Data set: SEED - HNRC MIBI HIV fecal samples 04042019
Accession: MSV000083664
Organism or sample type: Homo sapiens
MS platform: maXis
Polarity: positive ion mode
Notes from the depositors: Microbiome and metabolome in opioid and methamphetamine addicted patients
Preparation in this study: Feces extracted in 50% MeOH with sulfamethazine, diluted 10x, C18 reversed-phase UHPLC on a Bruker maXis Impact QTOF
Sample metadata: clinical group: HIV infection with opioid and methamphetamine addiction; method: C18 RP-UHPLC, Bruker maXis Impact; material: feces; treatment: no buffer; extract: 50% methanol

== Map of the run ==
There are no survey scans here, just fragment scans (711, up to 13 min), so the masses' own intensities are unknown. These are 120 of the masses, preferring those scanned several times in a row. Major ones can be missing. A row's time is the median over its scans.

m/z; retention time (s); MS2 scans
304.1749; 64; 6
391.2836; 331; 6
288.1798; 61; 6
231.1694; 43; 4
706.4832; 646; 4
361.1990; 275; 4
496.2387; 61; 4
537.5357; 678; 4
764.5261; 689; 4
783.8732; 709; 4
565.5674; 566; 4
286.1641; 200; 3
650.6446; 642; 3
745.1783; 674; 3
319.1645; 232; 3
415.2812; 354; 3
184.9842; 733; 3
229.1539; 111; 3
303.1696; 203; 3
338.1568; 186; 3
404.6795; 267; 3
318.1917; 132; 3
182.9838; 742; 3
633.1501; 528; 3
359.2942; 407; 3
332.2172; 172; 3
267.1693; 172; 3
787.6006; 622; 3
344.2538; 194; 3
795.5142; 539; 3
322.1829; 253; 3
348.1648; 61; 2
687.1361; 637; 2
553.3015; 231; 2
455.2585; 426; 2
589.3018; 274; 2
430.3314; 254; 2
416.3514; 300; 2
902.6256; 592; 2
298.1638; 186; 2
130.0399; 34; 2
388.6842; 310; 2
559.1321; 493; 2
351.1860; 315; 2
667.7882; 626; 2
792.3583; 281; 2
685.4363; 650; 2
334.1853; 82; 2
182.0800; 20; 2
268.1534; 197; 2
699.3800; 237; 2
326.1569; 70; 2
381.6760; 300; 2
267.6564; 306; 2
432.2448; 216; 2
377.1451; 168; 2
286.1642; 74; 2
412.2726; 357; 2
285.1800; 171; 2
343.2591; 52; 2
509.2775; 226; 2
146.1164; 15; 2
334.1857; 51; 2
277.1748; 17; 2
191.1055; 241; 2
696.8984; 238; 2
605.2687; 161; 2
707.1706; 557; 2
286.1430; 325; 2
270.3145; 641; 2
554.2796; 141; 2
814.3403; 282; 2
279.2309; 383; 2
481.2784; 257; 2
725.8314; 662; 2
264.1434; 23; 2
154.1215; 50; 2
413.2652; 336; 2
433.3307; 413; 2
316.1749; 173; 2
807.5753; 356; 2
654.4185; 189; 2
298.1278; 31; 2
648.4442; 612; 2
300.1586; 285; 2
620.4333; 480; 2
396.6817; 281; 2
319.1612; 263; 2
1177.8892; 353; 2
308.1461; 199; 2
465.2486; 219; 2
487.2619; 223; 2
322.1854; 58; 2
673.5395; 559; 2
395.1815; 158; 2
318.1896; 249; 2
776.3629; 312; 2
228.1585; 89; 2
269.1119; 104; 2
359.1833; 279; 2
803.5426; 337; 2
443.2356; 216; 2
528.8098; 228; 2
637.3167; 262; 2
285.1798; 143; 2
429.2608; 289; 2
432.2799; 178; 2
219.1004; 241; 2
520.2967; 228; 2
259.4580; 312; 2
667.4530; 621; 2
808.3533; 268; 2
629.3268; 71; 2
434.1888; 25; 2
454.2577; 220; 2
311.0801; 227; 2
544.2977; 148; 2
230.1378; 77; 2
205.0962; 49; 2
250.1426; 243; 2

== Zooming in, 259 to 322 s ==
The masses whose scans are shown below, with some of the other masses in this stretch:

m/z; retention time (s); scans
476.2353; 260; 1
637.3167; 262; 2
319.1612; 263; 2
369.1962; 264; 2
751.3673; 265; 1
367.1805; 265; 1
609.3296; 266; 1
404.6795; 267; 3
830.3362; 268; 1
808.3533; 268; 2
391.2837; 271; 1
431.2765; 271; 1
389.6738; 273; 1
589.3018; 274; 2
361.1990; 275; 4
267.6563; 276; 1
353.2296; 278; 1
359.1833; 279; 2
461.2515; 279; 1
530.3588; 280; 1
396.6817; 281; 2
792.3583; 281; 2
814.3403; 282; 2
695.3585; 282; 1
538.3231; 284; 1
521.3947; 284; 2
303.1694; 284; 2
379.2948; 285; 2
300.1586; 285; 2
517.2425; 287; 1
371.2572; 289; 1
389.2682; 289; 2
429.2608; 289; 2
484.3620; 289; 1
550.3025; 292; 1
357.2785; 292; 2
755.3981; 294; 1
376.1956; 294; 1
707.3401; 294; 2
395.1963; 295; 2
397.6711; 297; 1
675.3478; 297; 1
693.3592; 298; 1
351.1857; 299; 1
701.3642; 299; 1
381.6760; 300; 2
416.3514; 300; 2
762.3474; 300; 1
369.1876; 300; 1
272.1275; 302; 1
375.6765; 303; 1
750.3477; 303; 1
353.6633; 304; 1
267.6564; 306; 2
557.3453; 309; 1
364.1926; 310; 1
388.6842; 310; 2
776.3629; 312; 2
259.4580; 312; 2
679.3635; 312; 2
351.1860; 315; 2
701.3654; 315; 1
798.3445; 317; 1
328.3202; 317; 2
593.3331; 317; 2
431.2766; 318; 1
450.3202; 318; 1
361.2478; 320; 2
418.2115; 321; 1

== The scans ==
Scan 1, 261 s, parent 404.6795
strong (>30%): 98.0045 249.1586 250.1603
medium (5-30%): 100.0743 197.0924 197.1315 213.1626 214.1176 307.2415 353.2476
No formula scored well. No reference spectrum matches.

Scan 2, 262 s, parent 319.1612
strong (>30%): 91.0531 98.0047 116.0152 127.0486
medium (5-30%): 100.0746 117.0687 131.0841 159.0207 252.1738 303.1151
By mass alone: 131.0841 C10H11+, 127.0486 C5H7N2O2+, 117.0687 C9H9+, 91.0531 C7H7+. Often a marker: 91.0531 (benzyl or tropylium); isomers are possible. No formula scored well. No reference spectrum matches.

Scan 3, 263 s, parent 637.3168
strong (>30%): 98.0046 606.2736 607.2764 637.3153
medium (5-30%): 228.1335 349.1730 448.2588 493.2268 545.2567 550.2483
Ion formula C33H45N6O5S+; adduct and structure open. Confidence 0.97. Class: Carboxylic acids and derivatives.
Peak formulas, by exact mass: 98.0046 C4H4NS+; 545.2567 C31H37N4O3S+ (loss of C2H8N2O2); 637.3153 C33H45N6O5S+ (precursor)

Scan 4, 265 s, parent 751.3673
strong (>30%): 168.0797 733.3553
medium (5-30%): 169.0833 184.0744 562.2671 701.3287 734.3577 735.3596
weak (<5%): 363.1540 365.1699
Mass differences fit H2O to 733.3553. Tentative formulas, best first: C41H50F3N4O6+ 0.85; C43H51N4O8+ 0.14. The first would be C41H49F3N4O6 as [M+H]+. Assuming C41H50F3N4O6+: assigned ions: 733.3553 C41H48F3N4O5+, 701.3287 C40H44F3N4O4+. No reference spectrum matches.

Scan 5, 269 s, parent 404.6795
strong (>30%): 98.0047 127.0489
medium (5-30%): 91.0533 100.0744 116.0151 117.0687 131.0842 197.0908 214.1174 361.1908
By mass alone: 131.0842 C10H11+, 127.0489 C5H7N2O2+, 117.0687 C9H9+, 91.0533 C7H7+. No formula scored well. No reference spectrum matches.

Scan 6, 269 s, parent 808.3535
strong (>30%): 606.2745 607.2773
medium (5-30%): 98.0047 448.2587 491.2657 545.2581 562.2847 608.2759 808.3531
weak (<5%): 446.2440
Ion C40H54N7O7S2+, likely [M+H]+ of C40H53N7O7S2; structure open. Confidence 0.87. Class: Carboxylic acids and derivatives.
Candidates for C40H53N7O7S2 [M+H]+, with the chance of each: CN(Cc1csc(C(C)(C)OO)n1)C(=O)NC(CCN1CCOCC1)C(=O)NC(CCC(Cc1ccccc1)NC(=O)OCc1cncs1)Cc1ccccc1 (in silico): 0.08; CN(Cc1csc(C(C)(O)CO)n1)C(=O)NC(CCN1CCOCC1)C(=O)NC(CCC(Cc1ccccc1)NC(=O)OCc1cncs1)Cc1ccccc1 (in silico): 0.07; none of these: 0.85
Peak formulas, by exact mass: 98.0047 C4H4NS+; 808.3531 C40H54N7O7S2+ (precursor)

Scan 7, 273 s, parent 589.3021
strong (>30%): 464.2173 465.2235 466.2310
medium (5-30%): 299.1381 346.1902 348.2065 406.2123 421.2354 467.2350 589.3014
Ion C33H41N4O6+, likely [M+H]+ of C33H40N4O6; structure open. Confidence 0.87. Class: Tetrapyrroles and derivatives.
Candidates for C33H40N4O6 [M+H]+, with the chance of each: CC=C1C(=CC2=NC(=Cc3[nH]c(CC4NC(=O)C(CC)=C4C)c(C)c3CCC(=O)O)C(CCC(=O)O)=C2C)NC(=O)C1C (in silico): 0.13; none of these: 0.87
Peak formulas, by exact mass: 299.1381 C17H19N2O3+; 348.2065 C24H28O2+•; 406.2123 C29H28NO+ (loss of C4H13N3O5); 464.2173 C31H30NO3+; 465.2235 C28H33O6+ (loss of C5H8N4); 589.3014 C33H41N4O6+ (precursor)

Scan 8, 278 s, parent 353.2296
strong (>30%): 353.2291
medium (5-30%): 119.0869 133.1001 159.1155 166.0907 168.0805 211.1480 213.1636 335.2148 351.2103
Tentative composition C18H34NaO5+. A better scan would help confirm this.

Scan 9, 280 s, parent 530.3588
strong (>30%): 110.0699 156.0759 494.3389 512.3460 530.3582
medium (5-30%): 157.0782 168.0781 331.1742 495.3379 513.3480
Putatively His-DCA (C30H47N3O5, [M+H]+): CC(CCC(=O)NC(Cc1c[nH]cn1)C(=O)O)C1CCC2C3CCC4CC(O)CCC4(C)C3CC(O)C12C Ambiguous: His-CDCA (CC(CCC(=O)NC(Cc1c[nH]cn1)C(=O)O)C1CCC2C3C(O)CC4CC(O)CCC4(C)C3CCC12C) fits too.
Peak formulas, by exact mass: 110.0699 C5H8N3+; 156.0759 C6H10N3O2+; 512.3460 C30H46N3O4+ (loss of H2O); 530.3582 C30H48N3O5+ (precursor)

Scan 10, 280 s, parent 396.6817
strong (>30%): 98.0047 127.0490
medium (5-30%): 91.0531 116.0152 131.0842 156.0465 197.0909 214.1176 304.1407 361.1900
By mass alone: 131.0842 C10H11+, 127.0490 C5H7N2O2+, 91.0531 C7H7+. Often a marker: 91.0531 (benzyl or tropylium); isomers are possible. No formula scored well. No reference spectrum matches.

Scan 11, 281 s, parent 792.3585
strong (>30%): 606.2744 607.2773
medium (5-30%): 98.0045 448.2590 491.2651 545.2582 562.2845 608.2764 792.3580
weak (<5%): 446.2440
[M+H]+ of C40H53N7O6S2; best candidate, uncertain: CN(Cc1csc(C(C)(C)O)n1)C(=O)NC(CCN1CCOCC1)C(=O)NC(CCC(Cc1ccccc1)NC(=O)OCc1cncs1)Cc1ccccc1. Confidence 0.60. Class: Carboxylic acids and derivatives.
Candidates for C40H53N7O6S2 [M+H]+, with the chance of each: CN(Cc1csc(C(C)(C)O)n1)C(=O)NC(CCN1CCOCC1)C(=O)NC(CCC(Cc1ccccc1)NC(=O)OCc1cncs1)Cc1ccccc1: 0.60; CC(CO)c1nc(CN(C)C(=O)NC(CCN2CCOCC2)C(=O)NC(CCC(Cc2ccccc2)NC(=O)OCc2cncs2)Cc2ccccc2)cs1 (in silico): 0.04; none of these: 0.36
Peak formulas, by exact mass: 98.0045 C4H4NS+; 792.3580 C40H54N7O6S2+ (precursor)

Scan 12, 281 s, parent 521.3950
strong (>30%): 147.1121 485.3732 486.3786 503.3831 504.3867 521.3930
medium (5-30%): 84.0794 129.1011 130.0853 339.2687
Ion formula C30H53N2O5+; adduct and structure open. Confidence 1.00. Class: Steroids and steroid derivatives.
Peak formulas, by exact mass: 84.0794 C5H10N+; 129.1011 C6H13N2O+; 130.0853 C6H12NO2+; 147.1121 C6H15N2O2+; 503.3831 C30H51N2O4+ (loss of H2O); 521.3930 C30H53N2O5+ (precursor)

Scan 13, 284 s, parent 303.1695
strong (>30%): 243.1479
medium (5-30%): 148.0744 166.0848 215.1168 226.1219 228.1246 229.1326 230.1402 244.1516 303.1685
Tentatively CCC1=C(C)C(=O)NC1=Cc1[nH]c(C)c(CCC(=O)O)c1C or a related isomer (C17H22N2O3, [M+H]+). Confidence 0.52. Class: Tetrapyrroles and derivatives.
Candidates for C17H22N2O3 [M+H]+, with the chance of each: CCC1=C(C)C(=O)NC1=Cc1[nH]c(C)c(CCC(=O)O)c1C: 0.20; CCC1=C(CC)C(=Cc2[nH]cc(CCC(=O)O)c2C)NC1=O: 0.04; CCC1=C(C)C(=O)NC1=Cc1cc(C)c(CCCC(=O)O)[nH]1: 0.03; none of these: 0.73
Peak formulas, by exact mass: 148.0744 C9H10NO+ (loss of C8H13NO2); 166.0848 C9H12NO2+ (loss of C8H11NO); 215.1168 C13H15N2O+ (loss of C4H8O2); 226.1219 C15H16NO+ (loss of C2H7NO2); 228.1246 C14H16N2O+•; 229.1326 C14H17N2O+ (loss of C3H6O2); 230.1402 C14H18N2O+•; 243.1479 C15H19N2O+ (loss of C2H4O2); 303.1685 C17H23N2O3+ (precursor)

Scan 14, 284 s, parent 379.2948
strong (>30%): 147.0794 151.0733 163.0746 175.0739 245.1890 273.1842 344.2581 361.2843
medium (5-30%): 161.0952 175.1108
Ion C22H39N2O3+, likely [M+H]+ of C22H38N2O3; structure open. Confidence 0.77.
Peak formulas, by exact mass: 147.0794 C10H11O+; 151.0733 C9H11O2+; 161.0952 C11H13O+; 163.0746 C10H11O2+; 175.0739 C11H11O2+; 175.1108 C12H15O+; 245.1890 C17H25O+ (loss of C5H14N2O2)

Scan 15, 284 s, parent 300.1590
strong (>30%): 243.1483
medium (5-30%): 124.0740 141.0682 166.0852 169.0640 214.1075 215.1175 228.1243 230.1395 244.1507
Tentative composition C18H22NO3+. Some main peaks are unassigned, so the spectrum may be mixed.

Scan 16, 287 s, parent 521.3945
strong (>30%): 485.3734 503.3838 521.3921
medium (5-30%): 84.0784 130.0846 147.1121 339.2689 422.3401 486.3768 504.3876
Ion formula C30H53N2O5+; adduct and structure open.

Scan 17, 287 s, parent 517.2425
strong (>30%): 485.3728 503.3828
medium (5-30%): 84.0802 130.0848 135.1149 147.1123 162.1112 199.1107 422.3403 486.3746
By mass alone: 135.1149 C10H15+, 84.0802 C5H10N+. No formula scored well. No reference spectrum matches.

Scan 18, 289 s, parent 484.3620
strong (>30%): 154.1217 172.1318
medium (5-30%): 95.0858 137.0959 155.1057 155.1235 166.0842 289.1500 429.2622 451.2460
Tentative composition C27H50NO6+. Confidence 0.52.
Peak formulas, by exact mass: 137.0959 C9H13O+; 154.1217 C9H16NO+; 155.1057 C9H15O2+; 166.0842 C9H12NO2+; 172.1318 C9H18NO2+

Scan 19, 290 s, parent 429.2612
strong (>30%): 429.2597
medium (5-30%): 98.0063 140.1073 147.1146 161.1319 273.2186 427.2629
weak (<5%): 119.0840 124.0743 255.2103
Tentative composition C26H37O5+.

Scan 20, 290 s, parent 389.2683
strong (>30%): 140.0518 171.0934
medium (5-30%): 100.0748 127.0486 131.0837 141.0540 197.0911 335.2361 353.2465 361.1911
Ion formula C24H37O4+; adduct and structure open. A better scan would help confirm this. Some main peaks are unassigned, so the spectrum may be mixed.

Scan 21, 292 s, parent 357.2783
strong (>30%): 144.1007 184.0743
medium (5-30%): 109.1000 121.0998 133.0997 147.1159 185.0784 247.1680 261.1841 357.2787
By mass alone: 147.1159 C11H15+, 133.0997 C10H13+, 121.0998 C9H13+, 109.1000 C8H13+. No formula scored well. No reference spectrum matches.

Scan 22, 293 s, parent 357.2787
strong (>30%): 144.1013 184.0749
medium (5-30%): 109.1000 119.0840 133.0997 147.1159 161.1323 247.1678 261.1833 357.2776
By mass alone: 147.1159 C11H15+, 144.1013 C7H14NO2+, 133.0997 C10H13+, 119.0840 C9H11+, 109.1000 C8H13+. No formula scored well. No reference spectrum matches.

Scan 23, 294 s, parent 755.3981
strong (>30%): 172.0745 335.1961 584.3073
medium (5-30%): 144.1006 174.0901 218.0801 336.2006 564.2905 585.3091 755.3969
Tentative formulas, best first: C43H55N4O8+ 0.09. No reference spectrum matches.

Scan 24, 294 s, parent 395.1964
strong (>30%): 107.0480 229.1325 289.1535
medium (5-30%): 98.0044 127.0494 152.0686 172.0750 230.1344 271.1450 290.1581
Ion C23H27N2O4+, likely [M+H]+ of C23H26N2O4; structure open. Confidence 0.94.
Peak formulas, by exact mass: 107.0480 C7H7O+; 127.0494 C5H7N2O2+; 152.0686 C8H10NO2+; 172.0750 C11H10NO+; 229.1325 C14H17N2O+ (loss of C9H10O3); 271.1450 C21H19+ (loss of C2H8N2O4); 289.1535 C16H21N2O3+ (loss of C7H6O)

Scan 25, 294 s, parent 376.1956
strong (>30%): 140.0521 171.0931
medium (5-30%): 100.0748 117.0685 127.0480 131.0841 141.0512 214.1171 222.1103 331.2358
By mass alone: 131.0841 C10H11+, 117.0685 C9H9+. No formula scored well. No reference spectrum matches.

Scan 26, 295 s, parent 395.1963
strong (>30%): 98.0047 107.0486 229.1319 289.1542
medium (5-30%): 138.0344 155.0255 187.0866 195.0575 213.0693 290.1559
Ion C23H27N2O4+, likely [M+H]+ of C23H26N2O4; structure open.

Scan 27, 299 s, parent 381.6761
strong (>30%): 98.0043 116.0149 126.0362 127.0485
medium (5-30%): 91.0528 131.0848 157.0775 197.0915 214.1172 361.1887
By mass alone: 131.0848 C10H11+, 127.0485 C5H7N2O2+, 91.0528 C7H7+. Often a marker: 91.0528 (benzyl or tropylium); isomers are possible. No formula scored well. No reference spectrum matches.

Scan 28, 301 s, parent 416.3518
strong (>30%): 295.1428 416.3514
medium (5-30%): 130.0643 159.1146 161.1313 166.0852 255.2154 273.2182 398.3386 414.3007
Ion formula C27H46NO2+; adduct and structure open. Confidence 1.00. Class: Steroids and steroid derivatives.
Peak formulas, by exact mass: 130.0643 C9H8N+; 159.1146 C12H15+; 161.1313 C12H17+; 166.0852 C9H12NO2+; 273.2182 C19H29O+ (loss of C8H17NO); 398.3386 C27H44NO+ (loss of H2O); 416.3514 C27H46NO2+ (precursor)

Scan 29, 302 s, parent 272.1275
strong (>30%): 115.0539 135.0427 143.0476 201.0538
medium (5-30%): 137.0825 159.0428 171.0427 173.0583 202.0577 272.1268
Putatively Piperyline (C16H17NO3, [M+H]+): O=C(C=CC=Cc1ccc2c(c1)OCO2)N1CCCC1. Class: Benzodioxoles.
Peak formulas, by exact mass: 115.0539 C9H7+ (loss of C7H11NO3); 135.0427 C8H7O2+ (loss of C8H11NO); 143.0476 C10H7O+ (loss of C6H11NO2); 159.0428 C10H7O2+ (loss of C6H11NO); 171.0427 C11H7O2+ (loss of C5H11NO); 173.0583 C11H9O2+ from *C=CC=Cc1ccc2c(c1)OCO2; 201.0538 C12H9O3+ from *C(=O)C=CC=Cc1ccc2c(c1)OCO2; 272.1268 C16H18NO3+ (precursor)

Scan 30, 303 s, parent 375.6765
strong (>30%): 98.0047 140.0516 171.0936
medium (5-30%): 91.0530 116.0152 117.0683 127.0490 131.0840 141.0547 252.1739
By mass alone: 131.0840 C10H11+, 127.0490 C5H7N2O2+, 117.0683 C9H9+, 91.0530 C7H7+. No formula scored well. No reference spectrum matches.

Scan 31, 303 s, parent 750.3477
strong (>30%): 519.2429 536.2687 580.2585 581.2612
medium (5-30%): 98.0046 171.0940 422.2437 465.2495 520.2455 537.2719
Ion C38H52N7O5S2+, likely [M+H]+ of C38H51N7O5S2; structure open. Confidence 0.98. Class: Carboxylic acids and derivatives.
Candidates for C38H51N7O5S2 [M+H]+, with the chance of each: CC(C)c1nc(CN(C)C(=O)NC(CCNCCO)C(=O)NC(CCC(Cc2ccccc2)NC(=O)OCc2cncs2)Cc2ccccc2)cs1: 0.47; none of these: 0.53
Peak formulas, by exact mass: 98.0046 C4H4NS+; 171.0940 C8H15N2S+

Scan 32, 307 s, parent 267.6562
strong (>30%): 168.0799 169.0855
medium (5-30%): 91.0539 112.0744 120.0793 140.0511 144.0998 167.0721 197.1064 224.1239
No formula scored well. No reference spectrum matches.

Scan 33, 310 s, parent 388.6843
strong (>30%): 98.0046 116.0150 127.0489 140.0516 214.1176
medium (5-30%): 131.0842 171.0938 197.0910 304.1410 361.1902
By mass alone: 131.0842 C10H11+, 127.0489 C5H7N2O2+. No formula scored well. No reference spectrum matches.

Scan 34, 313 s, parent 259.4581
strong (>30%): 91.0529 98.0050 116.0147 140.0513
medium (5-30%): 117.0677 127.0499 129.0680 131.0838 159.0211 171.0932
No formula scored well. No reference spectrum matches.

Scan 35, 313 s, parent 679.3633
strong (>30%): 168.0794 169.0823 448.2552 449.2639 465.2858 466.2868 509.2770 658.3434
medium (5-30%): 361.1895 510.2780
Tentative composition C36H51N6O5S+. Confidence 0.60.

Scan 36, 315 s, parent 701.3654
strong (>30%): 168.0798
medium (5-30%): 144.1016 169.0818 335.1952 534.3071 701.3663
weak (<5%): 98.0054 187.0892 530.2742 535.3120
By mass alone: 144.1016 C7H14NO2+. Tentative formulas, best first: C41H48F3N4O3+ 0.50; C44H47F2N4O2+ 0.38. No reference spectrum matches.

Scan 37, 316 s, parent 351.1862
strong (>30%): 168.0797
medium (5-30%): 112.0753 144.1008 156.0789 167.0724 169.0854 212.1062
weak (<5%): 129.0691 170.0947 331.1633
By mass alone: 156.0789 C11H10N+, 112.0753 C6H10NO+. No formula scored well. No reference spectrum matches.

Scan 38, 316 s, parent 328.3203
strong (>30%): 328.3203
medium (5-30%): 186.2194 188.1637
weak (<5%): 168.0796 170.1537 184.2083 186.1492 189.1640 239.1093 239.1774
Ion formula C20H42NO2+; adduct and structure open. A better scan would help confirm this. Confidence 0.92.
Peak formulas, by exact mass: 186.2194 C12H28N+ (loss of C8H14O2); 188.1637 C10H22NO2+ (loss of C10H20); 328.3203 C20H42NO2+ (precursor)

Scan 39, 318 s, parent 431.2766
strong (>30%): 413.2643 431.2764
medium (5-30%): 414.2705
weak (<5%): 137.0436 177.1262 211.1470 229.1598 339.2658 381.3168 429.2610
Mass differences fit H2O to 413.2643. Tentative formulas, best first: C26H39O5+ 0.78; C25H36N4NaO+ 0.12; C24H40NaO5+ 0.09. The first would be C26H38O5 as [M+H]+. Assuming C26H39O5+: fragments: 413.2643 C26H37O4+, 339.2658 C24H35O+, 211.1470 C16H19+, 177.1262 C12H17O+, 137.0436 C4H9O5+. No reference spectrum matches. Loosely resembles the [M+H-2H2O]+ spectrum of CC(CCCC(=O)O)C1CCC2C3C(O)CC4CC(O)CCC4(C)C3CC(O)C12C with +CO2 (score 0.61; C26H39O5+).

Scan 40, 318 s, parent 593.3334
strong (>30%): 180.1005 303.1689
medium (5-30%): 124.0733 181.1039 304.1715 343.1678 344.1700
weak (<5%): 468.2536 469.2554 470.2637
[M+H]+ of C33H44N4O6; best candidate, uncertain: Urobilinogen, CCC1=C(C)C(Cc2[nH]c(Cc3[nH]c(CC4NC(=O)C(C)=C4CC)c(C)c3CCC(=O)O)c(CCC(=O)O)c2C)NC1=O. Confidence 0.64. Class: Tetrapyrroles and derivatives.
Candidates for C33H44N4O6 [M+H]+, with the chance of each: Urobilinogen, CCC1=C(C)C(Cc2[nH]c(Cc3[nH]c(CC4NC(=O)C(C)=C4CC)c(C)c3CCC(=O)O)c(CCC(=O)O)c2C)NC1=O: 0.64; CCC1=C(C)C(Cc2[nH]c(Cc3[nH]c(CC4NC(=O)C(CC)=C4C)c(C)c3CCC(=O)O)c(CCC(=O)O)c2C)NC1=O: 0.06; none of these: 0.30
Peak formulas, by exact mass: 180.1005 C10H14NO2+; 303.1689 C17H23N2O3+; 343.1678 C24H23O2+

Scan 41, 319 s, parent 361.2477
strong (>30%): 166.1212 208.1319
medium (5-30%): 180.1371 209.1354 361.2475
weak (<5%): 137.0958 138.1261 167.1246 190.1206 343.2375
Ion C21H33N2O3+, likely [M+H]+ of C21H32N2O3; structure open. Confidence 0.72.
Candidates for C21H32N2O3 [M+H]+, with the chance of each: O=C(CN1CC2(CCCCC2)CC1=O)CN1CC2(CCCCC2)CC1=O (in silico): 0.13; none of these: 0.87
Peak formulas, by exact mass: 166.1212 C10H16NO+ (loss of C11H17NO2); 180.1371 C11H18NO+ (loss of C10H15NO2); 208.1319 C12H18NO2+ (loss of C9H15NO); 361.2475 C21H33N2O3+ (precursor)

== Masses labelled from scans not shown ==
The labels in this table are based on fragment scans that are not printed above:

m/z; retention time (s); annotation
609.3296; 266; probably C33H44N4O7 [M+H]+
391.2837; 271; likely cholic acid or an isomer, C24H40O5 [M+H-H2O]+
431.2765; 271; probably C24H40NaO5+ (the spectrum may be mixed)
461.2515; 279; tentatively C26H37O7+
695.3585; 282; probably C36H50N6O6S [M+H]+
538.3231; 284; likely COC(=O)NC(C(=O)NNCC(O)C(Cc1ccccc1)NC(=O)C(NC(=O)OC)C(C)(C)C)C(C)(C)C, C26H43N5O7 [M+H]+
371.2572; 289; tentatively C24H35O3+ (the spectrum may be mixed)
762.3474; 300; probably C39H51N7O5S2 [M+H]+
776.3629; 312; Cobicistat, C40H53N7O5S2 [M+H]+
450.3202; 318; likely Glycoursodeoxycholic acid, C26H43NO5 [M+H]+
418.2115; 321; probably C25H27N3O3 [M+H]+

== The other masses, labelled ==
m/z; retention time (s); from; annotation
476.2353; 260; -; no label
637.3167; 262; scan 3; C33H45N6O5S+
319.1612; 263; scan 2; no label
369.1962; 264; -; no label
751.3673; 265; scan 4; no label
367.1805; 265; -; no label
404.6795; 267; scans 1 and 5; no label
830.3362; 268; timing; probably [M+Na]+ of the molecule that gives 808.3533 (C40H53N7O7S2)
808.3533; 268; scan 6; probably C40H53N7O7S2 [M+H]+
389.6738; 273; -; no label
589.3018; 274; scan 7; probably C33H40N4O6 [M+H]+
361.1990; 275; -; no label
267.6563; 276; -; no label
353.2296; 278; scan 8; tentatively C18H34NaO5+
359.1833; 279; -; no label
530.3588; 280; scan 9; putatively His-DCA or an isomer, C30H47N3O5 [M+H]+
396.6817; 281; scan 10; no label
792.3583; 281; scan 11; tentatively CN(Cc1csc(C(C)(C)O)n1)C(=O)NC(CCN1CCOCC1)C(=O)NC(CCC(Cc1ccccc1)NC(=O)OCc1cncs1)Cc1ccccc1, C40H53N7O6S2 [M+H]+
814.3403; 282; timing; probably [M+Na]+ of the molecule that gives 792.3583 (C40H53N7O6S2)
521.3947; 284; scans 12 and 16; C30H53N2O5+
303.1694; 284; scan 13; tentatively CCC1=C(C)C(=O)NC1=Cc1[nH]c(C)c(CCC(=O)O)c1C or an isomer, C17H22N2O3 [M+H]+
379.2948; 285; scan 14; probably C22H38N2O3 [M+H]+
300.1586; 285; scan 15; tentatively C18H22NO3+ (the spectrum may be mixed)
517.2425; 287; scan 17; no label
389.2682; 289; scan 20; probably C24H37O4+ (the spectrum may be mixed)
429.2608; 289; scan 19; tentatively C26H37O5+
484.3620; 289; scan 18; tentatively C27H50NO6+
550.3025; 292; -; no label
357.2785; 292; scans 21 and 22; no label
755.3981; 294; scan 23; no label
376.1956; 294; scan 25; no label
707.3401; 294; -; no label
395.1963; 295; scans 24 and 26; probably C23H26N2O4 [M+H]+
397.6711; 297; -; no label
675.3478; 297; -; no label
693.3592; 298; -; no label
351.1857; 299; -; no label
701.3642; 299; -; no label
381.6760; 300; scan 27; no label
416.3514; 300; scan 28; C27H46NO2+
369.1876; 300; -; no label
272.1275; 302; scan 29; putatively Piperyline, C16H17NO3 [M+H]+
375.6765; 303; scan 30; no label
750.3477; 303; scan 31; probably C38H51N7O5S2 [M+H]+
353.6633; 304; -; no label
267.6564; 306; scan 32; no label
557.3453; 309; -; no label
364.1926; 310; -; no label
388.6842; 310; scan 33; no label
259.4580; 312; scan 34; no label
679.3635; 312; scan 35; tentatively C36H51N6O5S+
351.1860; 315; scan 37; no label
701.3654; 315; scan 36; no label
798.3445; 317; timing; probably [M+Na]+ of the molecule that gives 776.3629 (Cobicistat)
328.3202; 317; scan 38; probably C20H42NO2+
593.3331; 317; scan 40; tentatively Urobilinogen, C33H44N4O6 [M+H]+
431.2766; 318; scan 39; no label
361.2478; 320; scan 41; probably C21H32N2O3 [M+H]+

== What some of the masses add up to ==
- At 268 s, 2 masses probably come from one molecule, C40H53N7O7S2: 808.3533 [M+H]+ and 830.3362 [M+Na]+.
- At 281 s, 2 masses probably come from one molecule, tentatively CN(Cc1csc(C(C)(C)O)n1)C(=O)NC(CCN1CCOCC1)C(=O)NC(CCC(Cc1ccccc1)NC(=O)OCc1cncs1)Cc1ccccc1 (C40H53N7O6S2): 792.3583 [M+H]+ and 814.3403 [M+Na]+.
- At 312 s, 2 masses probably come from one molecule, Cobicistat (C40H53N7O5S2): 776.3629 [M+H]+ and 798.3445 [M+Na]+.